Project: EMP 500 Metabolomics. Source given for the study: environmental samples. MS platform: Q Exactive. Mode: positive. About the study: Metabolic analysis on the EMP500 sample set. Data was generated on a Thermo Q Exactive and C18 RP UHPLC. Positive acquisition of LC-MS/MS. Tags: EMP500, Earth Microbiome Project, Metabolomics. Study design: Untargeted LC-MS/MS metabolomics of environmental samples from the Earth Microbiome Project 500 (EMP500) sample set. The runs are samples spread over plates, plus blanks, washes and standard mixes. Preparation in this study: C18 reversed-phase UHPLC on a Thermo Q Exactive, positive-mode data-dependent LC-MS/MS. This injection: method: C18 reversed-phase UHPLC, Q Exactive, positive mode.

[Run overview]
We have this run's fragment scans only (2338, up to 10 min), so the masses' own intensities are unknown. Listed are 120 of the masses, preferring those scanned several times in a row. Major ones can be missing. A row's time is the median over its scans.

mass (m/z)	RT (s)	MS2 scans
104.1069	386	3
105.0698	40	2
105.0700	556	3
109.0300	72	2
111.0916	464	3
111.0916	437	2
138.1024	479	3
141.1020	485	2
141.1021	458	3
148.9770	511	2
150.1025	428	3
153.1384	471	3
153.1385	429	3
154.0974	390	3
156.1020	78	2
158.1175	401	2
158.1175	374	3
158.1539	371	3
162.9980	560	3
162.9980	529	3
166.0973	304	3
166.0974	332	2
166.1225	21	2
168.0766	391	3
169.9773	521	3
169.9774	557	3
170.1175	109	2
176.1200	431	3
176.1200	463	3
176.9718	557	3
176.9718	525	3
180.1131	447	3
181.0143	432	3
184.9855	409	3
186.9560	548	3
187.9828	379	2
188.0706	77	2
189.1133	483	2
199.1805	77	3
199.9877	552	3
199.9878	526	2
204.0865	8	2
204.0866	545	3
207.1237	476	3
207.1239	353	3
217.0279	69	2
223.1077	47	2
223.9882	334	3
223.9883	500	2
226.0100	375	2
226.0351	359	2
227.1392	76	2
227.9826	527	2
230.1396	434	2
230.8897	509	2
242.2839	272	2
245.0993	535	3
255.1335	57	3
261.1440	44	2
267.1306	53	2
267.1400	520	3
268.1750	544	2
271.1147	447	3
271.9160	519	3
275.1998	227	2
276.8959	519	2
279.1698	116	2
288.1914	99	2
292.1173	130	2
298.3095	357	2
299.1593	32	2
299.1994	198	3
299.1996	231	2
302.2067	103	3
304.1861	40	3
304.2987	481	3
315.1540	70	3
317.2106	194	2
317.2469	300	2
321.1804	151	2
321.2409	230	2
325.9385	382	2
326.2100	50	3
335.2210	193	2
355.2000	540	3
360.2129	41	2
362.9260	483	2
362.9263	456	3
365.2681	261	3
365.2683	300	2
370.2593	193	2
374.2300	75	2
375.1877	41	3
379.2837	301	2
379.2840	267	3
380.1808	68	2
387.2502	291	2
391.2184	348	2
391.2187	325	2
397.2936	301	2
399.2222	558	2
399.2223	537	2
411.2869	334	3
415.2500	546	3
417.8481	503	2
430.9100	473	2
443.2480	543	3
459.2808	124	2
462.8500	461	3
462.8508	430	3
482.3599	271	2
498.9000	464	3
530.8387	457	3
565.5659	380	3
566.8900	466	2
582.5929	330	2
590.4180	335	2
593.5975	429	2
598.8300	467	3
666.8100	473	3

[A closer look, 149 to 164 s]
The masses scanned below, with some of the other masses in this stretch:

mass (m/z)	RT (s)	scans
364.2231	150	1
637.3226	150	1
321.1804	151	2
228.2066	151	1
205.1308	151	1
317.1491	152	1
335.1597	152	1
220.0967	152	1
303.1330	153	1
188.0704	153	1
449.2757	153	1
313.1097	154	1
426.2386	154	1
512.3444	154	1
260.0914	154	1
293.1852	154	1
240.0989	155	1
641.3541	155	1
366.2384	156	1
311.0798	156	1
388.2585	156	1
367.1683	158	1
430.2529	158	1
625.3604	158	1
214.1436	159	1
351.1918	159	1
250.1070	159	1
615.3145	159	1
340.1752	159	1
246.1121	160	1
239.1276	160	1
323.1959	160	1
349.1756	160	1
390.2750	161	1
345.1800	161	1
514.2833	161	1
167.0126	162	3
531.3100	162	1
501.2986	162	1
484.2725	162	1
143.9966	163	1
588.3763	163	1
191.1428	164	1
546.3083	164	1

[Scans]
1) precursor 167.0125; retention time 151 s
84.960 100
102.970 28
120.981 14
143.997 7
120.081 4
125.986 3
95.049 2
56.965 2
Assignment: Likely inorganic or metal-containing ion. (p = 0.80)

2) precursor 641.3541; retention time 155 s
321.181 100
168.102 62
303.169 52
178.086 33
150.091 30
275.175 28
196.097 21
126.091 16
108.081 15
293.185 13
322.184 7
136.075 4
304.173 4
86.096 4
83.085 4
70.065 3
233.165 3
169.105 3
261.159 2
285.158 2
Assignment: Ion formula probably C34H49N4O8+. This ion alone may not settle the call. (p = 0.88)

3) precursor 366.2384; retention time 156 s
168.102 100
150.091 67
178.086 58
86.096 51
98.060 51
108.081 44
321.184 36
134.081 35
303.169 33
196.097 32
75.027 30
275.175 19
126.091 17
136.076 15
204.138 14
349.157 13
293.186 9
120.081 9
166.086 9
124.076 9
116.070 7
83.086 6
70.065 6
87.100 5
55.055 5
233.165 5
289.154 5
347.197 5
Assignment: Precursor loses C3H9NO2 to 275.175. By mass alone: 150.091 C9H12NO+, 134.081 C5H12NO3+, 108.081 C7H10N+, 98.060 C5H8NO+, 86.096 C5H12N+. Ranked ion formulas (unconfirmed): C19H32N3O4+, score 0.34.

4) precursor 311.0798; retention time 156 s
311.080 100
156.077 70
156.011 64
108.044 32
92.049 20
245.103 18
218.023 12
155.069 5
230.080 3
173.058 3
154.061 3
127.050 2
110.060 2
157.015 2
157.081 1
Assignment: Assigned ions: 245.103 C12H13N4O2+, 218.023 C6H8N3O4S+, 156.077 C6H10N3O2+, 156.011 C6H6NO2S+, 108.044 C6H6NO+, 92.049 C6H6N+. Neutral formula C12H14N4O4S ([M+H]+); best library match Sulfadimethoxine, SMILES COc1cc(NS(=O)(=O)c2ccc(N)cc2)nc(OC)n1. Could also be Sulfadoxine (COc1ncnc(NS(=O)(=O)c2ccc(N)cc2)c1OC).

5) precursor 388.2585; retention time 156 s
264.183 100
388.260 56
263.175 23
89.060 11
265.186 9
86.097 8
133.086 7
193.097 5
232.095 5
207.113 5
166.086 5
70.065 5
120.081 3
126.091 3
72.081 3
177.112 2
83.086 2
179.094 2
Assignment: C22H34N3O3+; most likely C22H30N2O3 as [M+NH4]+. No structure assigned. A better scan would help confirm this. (p = 0.82)

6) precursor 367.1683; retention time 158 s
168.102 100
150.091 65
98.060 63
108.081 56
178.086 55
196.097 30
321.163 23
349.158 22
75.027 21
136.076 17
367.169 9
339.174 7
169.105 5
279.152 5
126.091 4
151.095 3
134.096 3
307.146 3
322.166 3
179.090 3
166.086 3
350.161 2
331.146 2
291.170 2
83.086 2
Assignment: Precursor loses H2O to 349.158, CH2O2 to 321.163. Peaks explained: 168.102 C9H14NO2+, 150.091 C9H12NO+. Ion formula probably C18H27N2O4S+. (p = 0.60)

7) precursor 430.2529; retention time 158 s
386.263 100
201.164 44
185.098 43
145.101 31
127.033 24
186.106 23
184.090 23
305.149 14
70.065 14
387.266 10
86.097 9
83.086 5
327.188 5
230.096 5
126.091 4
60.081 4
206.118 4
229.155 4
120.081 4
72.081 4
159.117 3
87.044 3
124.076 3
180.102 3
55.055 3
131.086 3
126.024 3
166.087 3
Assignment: Precursor loses CO2 to 386.263. By mass alone: 145.101 C11H13+, 86.097 C5H12N+, 83.086 C6H11+, 70.065 C4H8N+.

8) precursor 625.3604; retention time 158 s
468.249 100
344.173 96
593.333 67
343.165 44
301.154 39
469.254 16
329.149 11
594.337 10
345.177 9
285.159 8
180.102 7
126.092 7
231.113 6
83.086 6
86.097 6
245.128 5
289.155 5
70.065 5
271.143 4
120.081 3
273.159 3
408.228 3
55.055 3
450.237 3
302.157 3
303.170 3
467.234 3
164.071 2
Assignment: C34H49N4O7+; most likely C34H48N4O7 as [M+H]+. No structure assigned. (p = 0.97)

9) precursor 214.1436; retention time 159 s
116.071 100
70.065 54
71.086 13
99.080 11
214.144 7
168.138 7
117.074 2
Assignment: Peaks explained: 168.138 C10H18NO+, 116.071 C5H10NO2+, 99.080 C6H11O+, 71.086 C5H11+, 70.065 C4H8N+. C11H20NO3+; most likely C11H19NO3 as [M+H]+. No structure assigned. (p = 0.98).
Ranked candidates for C11H19NO3 [M+H]+: 1-(4-methylpentanoyl)pyrrolidine-2-carboxylic acid, CC(C)CCC(=O)N1CCCC1C(=O)O (in silico): 0.11; 1-hexanoylpyrrolidine-2-carboxylic acid, CCCCCC(=O)N1CCCC1C(=O)O: 0.08; something else: 0.81

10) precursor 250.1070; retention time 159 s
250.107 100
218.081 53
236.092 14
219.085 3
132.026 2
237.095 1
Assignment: Assigned ions: 236.092 C12H14NO4+, 218.081 C12H12NO3+. C13H16NO4+; most likely C13H15NO4 as [M+H]+. No structure assigned. (p = 0.83)

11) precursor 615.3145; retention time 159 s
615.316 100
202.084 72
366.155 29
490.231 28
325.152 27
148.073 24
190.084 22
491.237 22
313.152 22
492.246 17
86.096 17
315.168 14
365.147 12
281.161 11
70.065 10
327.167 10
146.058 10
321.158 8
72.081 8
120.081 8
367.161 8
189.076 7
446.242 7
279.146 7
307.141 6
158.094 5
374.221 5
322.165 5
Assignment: Fragment formulas: 325.152 C17H22N2NaO3+, 202.084 C10H13NNaO2+, 190.084 C9H13NNaO2+, 148.073 C7H11NNaO+. Tentatively Urobilinogen, CCC1=C(C)C(Cc2[nH]c(Cc3[nH]c(CC4NC(=O)C(C)=C4CC)c(C)c3CCC(=O)O)c(CCC(=O)O)c2C)NC1=O (C33H44N4O6, [M+Na]+). (p = 0.63).
Ranked candidates for C33H44N4O6 [M+Na]+: Urobilinogen, CCC1=C(C)C(Cc2[nH]c(Cc3[nH]c(CC4NC(=O)C(C)=C4CC)c(C)c3CCC(=O)O)c(CCC(=O)O)c2C)NC1=O: 0.63; CCC1=C(C)C(Cc2[nH]c(Cc3[nH]c(CC4NC(=O)C(CC)=C4C)c(C)c3CCC(=O)O)c(CCC(=O)O)c2C)NC1=O: 0.04; something else: 0.33

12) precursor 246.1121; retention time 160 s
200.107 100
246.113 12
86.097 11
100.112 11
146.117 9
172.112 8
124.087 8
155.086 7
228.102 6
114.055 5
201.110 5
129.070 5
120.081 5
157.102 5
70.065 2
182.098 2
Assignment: Peaks explained: 228.102 C14H14NO2+, 200.107 C13H14NO+, 172.112 C12H14N+, 155.086 C12H11+, 129.070 C10H9+, 114.055 C5H8NO2+. Composition C14H16NO3+; not identified further. (p = 0.99)

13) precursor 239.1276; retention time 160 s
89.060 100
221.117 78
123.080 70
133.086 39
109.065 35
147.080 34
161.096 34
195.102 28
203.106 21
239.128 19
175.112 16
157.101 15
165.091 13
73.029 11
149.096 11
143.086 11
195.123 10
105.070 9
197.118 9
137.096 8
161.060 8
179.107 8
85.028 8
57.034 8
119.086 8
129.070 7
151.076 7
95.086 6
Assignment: Fragment formulas: 221.117 C13H17O3+, 123.080 C8H11O+, 89.060 C4H9O2+. C13H19O4+; most likely C13H18O4 as [M+H]+. No structure assigned. (p = 0.92)

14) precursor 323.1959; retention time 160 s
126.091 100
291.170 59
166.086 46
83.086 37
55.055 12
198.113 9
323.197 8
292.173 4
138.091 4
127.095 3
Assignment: Precursor loses CH4O to 291.170. C17H27N2O4+; most likely C17H26N2O4 as [M+H]+. No structure assigned. (p = 0.74)

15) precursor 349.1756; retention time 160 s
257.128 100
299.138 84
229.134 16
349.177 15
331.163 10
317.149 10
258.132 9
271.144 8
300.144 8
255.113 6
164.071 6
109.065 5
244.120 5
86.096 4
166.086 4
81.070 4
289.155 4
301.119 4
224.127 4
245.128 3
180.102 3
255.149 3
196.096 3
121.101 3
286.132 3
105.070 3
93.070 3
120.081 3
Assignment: Assigned ions: 317.149 C17H21N2O4+, 299.138 C17H19N2O3+, 257.128 C15H17N2O2+, 229.134 C14H17N2O+. C18H25N2O5+; most likely C18H24N2O5 as [M+H]+. No structure assigned. (p = 0.83)

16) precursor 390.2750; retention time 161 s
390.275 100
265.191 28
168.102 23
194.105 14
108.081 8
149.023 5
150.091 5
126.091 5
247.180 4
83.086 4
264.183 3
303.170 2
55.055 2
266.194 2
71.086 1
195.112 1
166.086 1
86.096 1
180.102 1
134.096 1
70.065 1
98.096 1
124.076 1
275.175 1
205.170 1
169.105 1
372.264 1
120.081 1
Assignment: Assigned ions: 265.191 C15H25N2O2+, 168.102 C9H14NO2+, 108.081 C7H10N+. Best formula C22H35N3O3 as [M+H]+; not identified further.

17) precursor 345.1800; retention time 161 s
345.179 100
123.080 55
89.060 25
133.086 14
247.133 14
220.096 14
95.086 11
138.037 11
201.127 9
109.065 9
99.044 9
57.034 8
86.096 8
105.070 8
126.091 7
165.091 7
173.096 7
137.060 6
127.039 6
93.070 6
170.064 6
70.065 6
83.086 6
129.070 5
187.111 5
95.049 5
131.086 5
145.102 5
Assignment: Assigned product ions: 247.133 C15H19O3+, 220.096 C12H14NO3+, 123.080 C8H11O+. Ion formula probably C19H25N2O4+. (p = 0.84)

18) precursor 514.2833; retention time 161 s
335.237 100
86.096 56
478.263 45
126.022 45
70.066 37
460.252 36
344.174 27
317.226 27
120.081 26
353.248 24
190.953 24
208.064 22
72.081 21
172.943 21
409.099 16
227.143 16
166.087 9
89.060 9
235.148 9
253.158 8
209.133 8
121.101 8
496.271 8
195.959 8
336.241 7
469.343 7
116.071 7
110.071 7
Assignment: Fragments: 478.263 C26H40NO5S+, 460.252 C26H38NO4S+, 335.237 C24H31O+, 126.022 C2H8NO3S+, 86.096 C5H12N+, 70.066 C4H8N+. Composition C26H44NO7S+; not identified further. (p = 0.99).
Ranked candidates for C26H43NO7S [M+H]+: 7-oxo-taurodeoxycholate, CC(CCC(=O)NCCS(=O)(=O)O)C1CCC2C3C(=O)CC4CC(O)CCC4(C)C3CC(O)C12C: 0.20; something else: 0.80

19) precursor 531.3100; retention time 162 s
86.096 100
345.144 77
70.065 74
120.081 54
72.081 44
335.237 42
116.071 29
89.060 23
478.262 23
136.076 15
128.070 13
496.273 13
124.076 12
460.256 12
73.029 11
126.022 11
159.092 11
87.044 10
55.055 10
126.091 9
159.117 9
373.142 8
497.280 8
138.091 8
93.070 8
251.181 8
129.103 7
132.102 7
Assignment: Precursor loses H2O + NH3 to 496.273. C26H47N2O7S+; most likely C26H43NO7S as [M+NH4]+. No structure assigned. (p = 0.84) Class: Steroids and steroid derivatives. A better scan would help confirm this.

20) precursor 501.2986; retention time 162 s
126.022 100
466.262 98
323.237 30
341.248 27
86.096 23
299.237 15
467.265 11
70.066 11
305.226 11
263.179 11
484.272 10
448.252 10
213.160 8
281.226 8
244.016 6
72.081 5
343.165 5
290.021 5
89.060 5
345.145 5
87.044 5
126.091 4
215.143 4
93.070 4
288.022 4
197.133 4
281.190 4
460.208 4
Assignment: Peaks explained: 466.262 C25H40NO5S+, 126.022 C2H8NO3S+. C25H45N2O6S+; most likely C25H41NO6S as [M+NH4]+. No structure assigned. (p = 0.96). Class: Steroids and steroid derivatives.
Ranked candidates for C25H41NO6S [M+NH4]+: CC(CC(=O)NCCS(=O)(=O)O)C1CCC2C3C(O)CC4CC(=O)CCC4(C)C3CCC12C (in silico): 0.19; CC12CCC3C(C(O)CC4CC(=O)CCC43C)C1CCC2CCCC(=O)NCCS(=O)(=O)O: 0.05; something else: 0.76

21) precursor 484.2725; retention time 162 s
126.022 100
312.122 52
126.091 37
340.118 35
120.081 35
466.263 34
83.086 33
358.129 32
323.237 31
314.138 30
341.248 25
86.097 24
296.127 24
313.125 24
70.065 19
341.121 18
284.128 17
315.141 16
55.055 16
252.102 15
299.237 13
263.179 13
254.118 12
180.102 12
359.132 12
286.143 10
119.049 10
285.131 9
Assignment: Elutes with scan 20, and together they fit one molecule, C25H41NO6S, as [M+NH4]+ there and [M+H]+ here. The ion is then C25H42NO6S+.

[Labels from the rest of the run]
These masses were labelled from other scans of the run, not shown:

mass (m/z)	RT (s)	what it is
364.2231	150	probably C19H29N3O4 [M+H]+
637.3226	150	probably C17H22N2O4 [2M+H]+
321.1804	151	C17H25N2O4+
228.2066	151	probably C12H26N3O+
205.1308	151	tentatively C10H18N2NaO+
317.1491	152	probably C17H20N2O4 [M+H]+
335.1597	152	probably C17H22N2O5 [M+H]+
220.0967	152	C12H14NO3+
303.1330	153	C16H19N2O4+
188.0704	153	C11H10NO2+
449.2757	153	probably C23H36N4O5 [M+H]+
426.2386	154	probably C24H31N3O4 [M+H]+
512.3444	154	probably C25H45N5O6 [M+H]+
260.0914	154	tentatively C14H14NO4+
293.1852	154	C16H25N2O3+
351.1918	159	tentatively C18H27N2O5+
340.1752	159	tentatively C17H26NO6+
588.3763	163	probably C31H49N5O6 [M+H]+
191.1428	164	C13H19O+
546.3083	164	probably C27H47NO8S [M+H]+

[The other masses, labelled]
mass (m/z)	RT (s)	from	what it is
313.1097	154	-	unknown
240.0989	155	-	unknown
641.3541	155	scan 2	tentatively C34H49N4O8+
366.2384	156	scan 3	unknown
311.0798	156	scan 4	putatively Sulfadimethoxine or an isomer, C12H14N4O4S [M+H]+, often an added standard
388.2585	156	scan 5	probably C22H30N2O3 [M+NH4]+
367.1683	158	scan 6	tentatively C18H27N2O4S+
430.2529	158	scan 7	unknown
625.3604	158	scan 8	probably C34H48N4O7 [M+H]+
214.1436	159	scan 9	probably C11H19NO3 [M+H]+
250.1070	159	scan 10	probably C13H15NO4 [M+H]+
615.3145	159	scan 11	tentatively Urobilinogen, C33H44N4O6 [M+Na]+
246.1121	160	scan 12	C14H16NO3+
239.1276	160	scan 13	probably C13H18O4 [M+H]+
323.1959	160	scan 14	probably C17H26N2O4 [M+H]+
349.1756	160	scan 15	probably C18H24N2O5 [M+H]+
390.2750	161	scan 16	probably C22H35N3O3 [M+H]+
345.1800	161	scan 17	tentatively C19H25N2O4+
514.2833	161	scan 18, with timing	probably [M+H]+ of the molecule that gives 531.3100 (C26H43NO7S)
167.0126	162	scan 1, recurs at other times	probably an inorganic or metal-containing ion (perhaps background, or a peak's tail)
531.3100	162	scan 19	probably C26H43NO7S [M+NH4]+
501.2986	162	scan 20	probably C25H41NO6S [M+NH4]+
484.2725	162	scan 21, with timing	probably [M+H]+ of the molecule that gives 501.2986 (C25H41NO6S)
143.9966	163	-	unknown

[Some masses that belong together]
- At 162 s, 2 masses probably come from one molecule, C26H43NO7S: 531.3100 [M+NH4]+ and 514.2833 [M+H]+.
- At 162 s, 2 masses probably come from one molecule, C25H41NO6S: 501.2986 [M+NH4]+ and 484.2725 [M+H]+.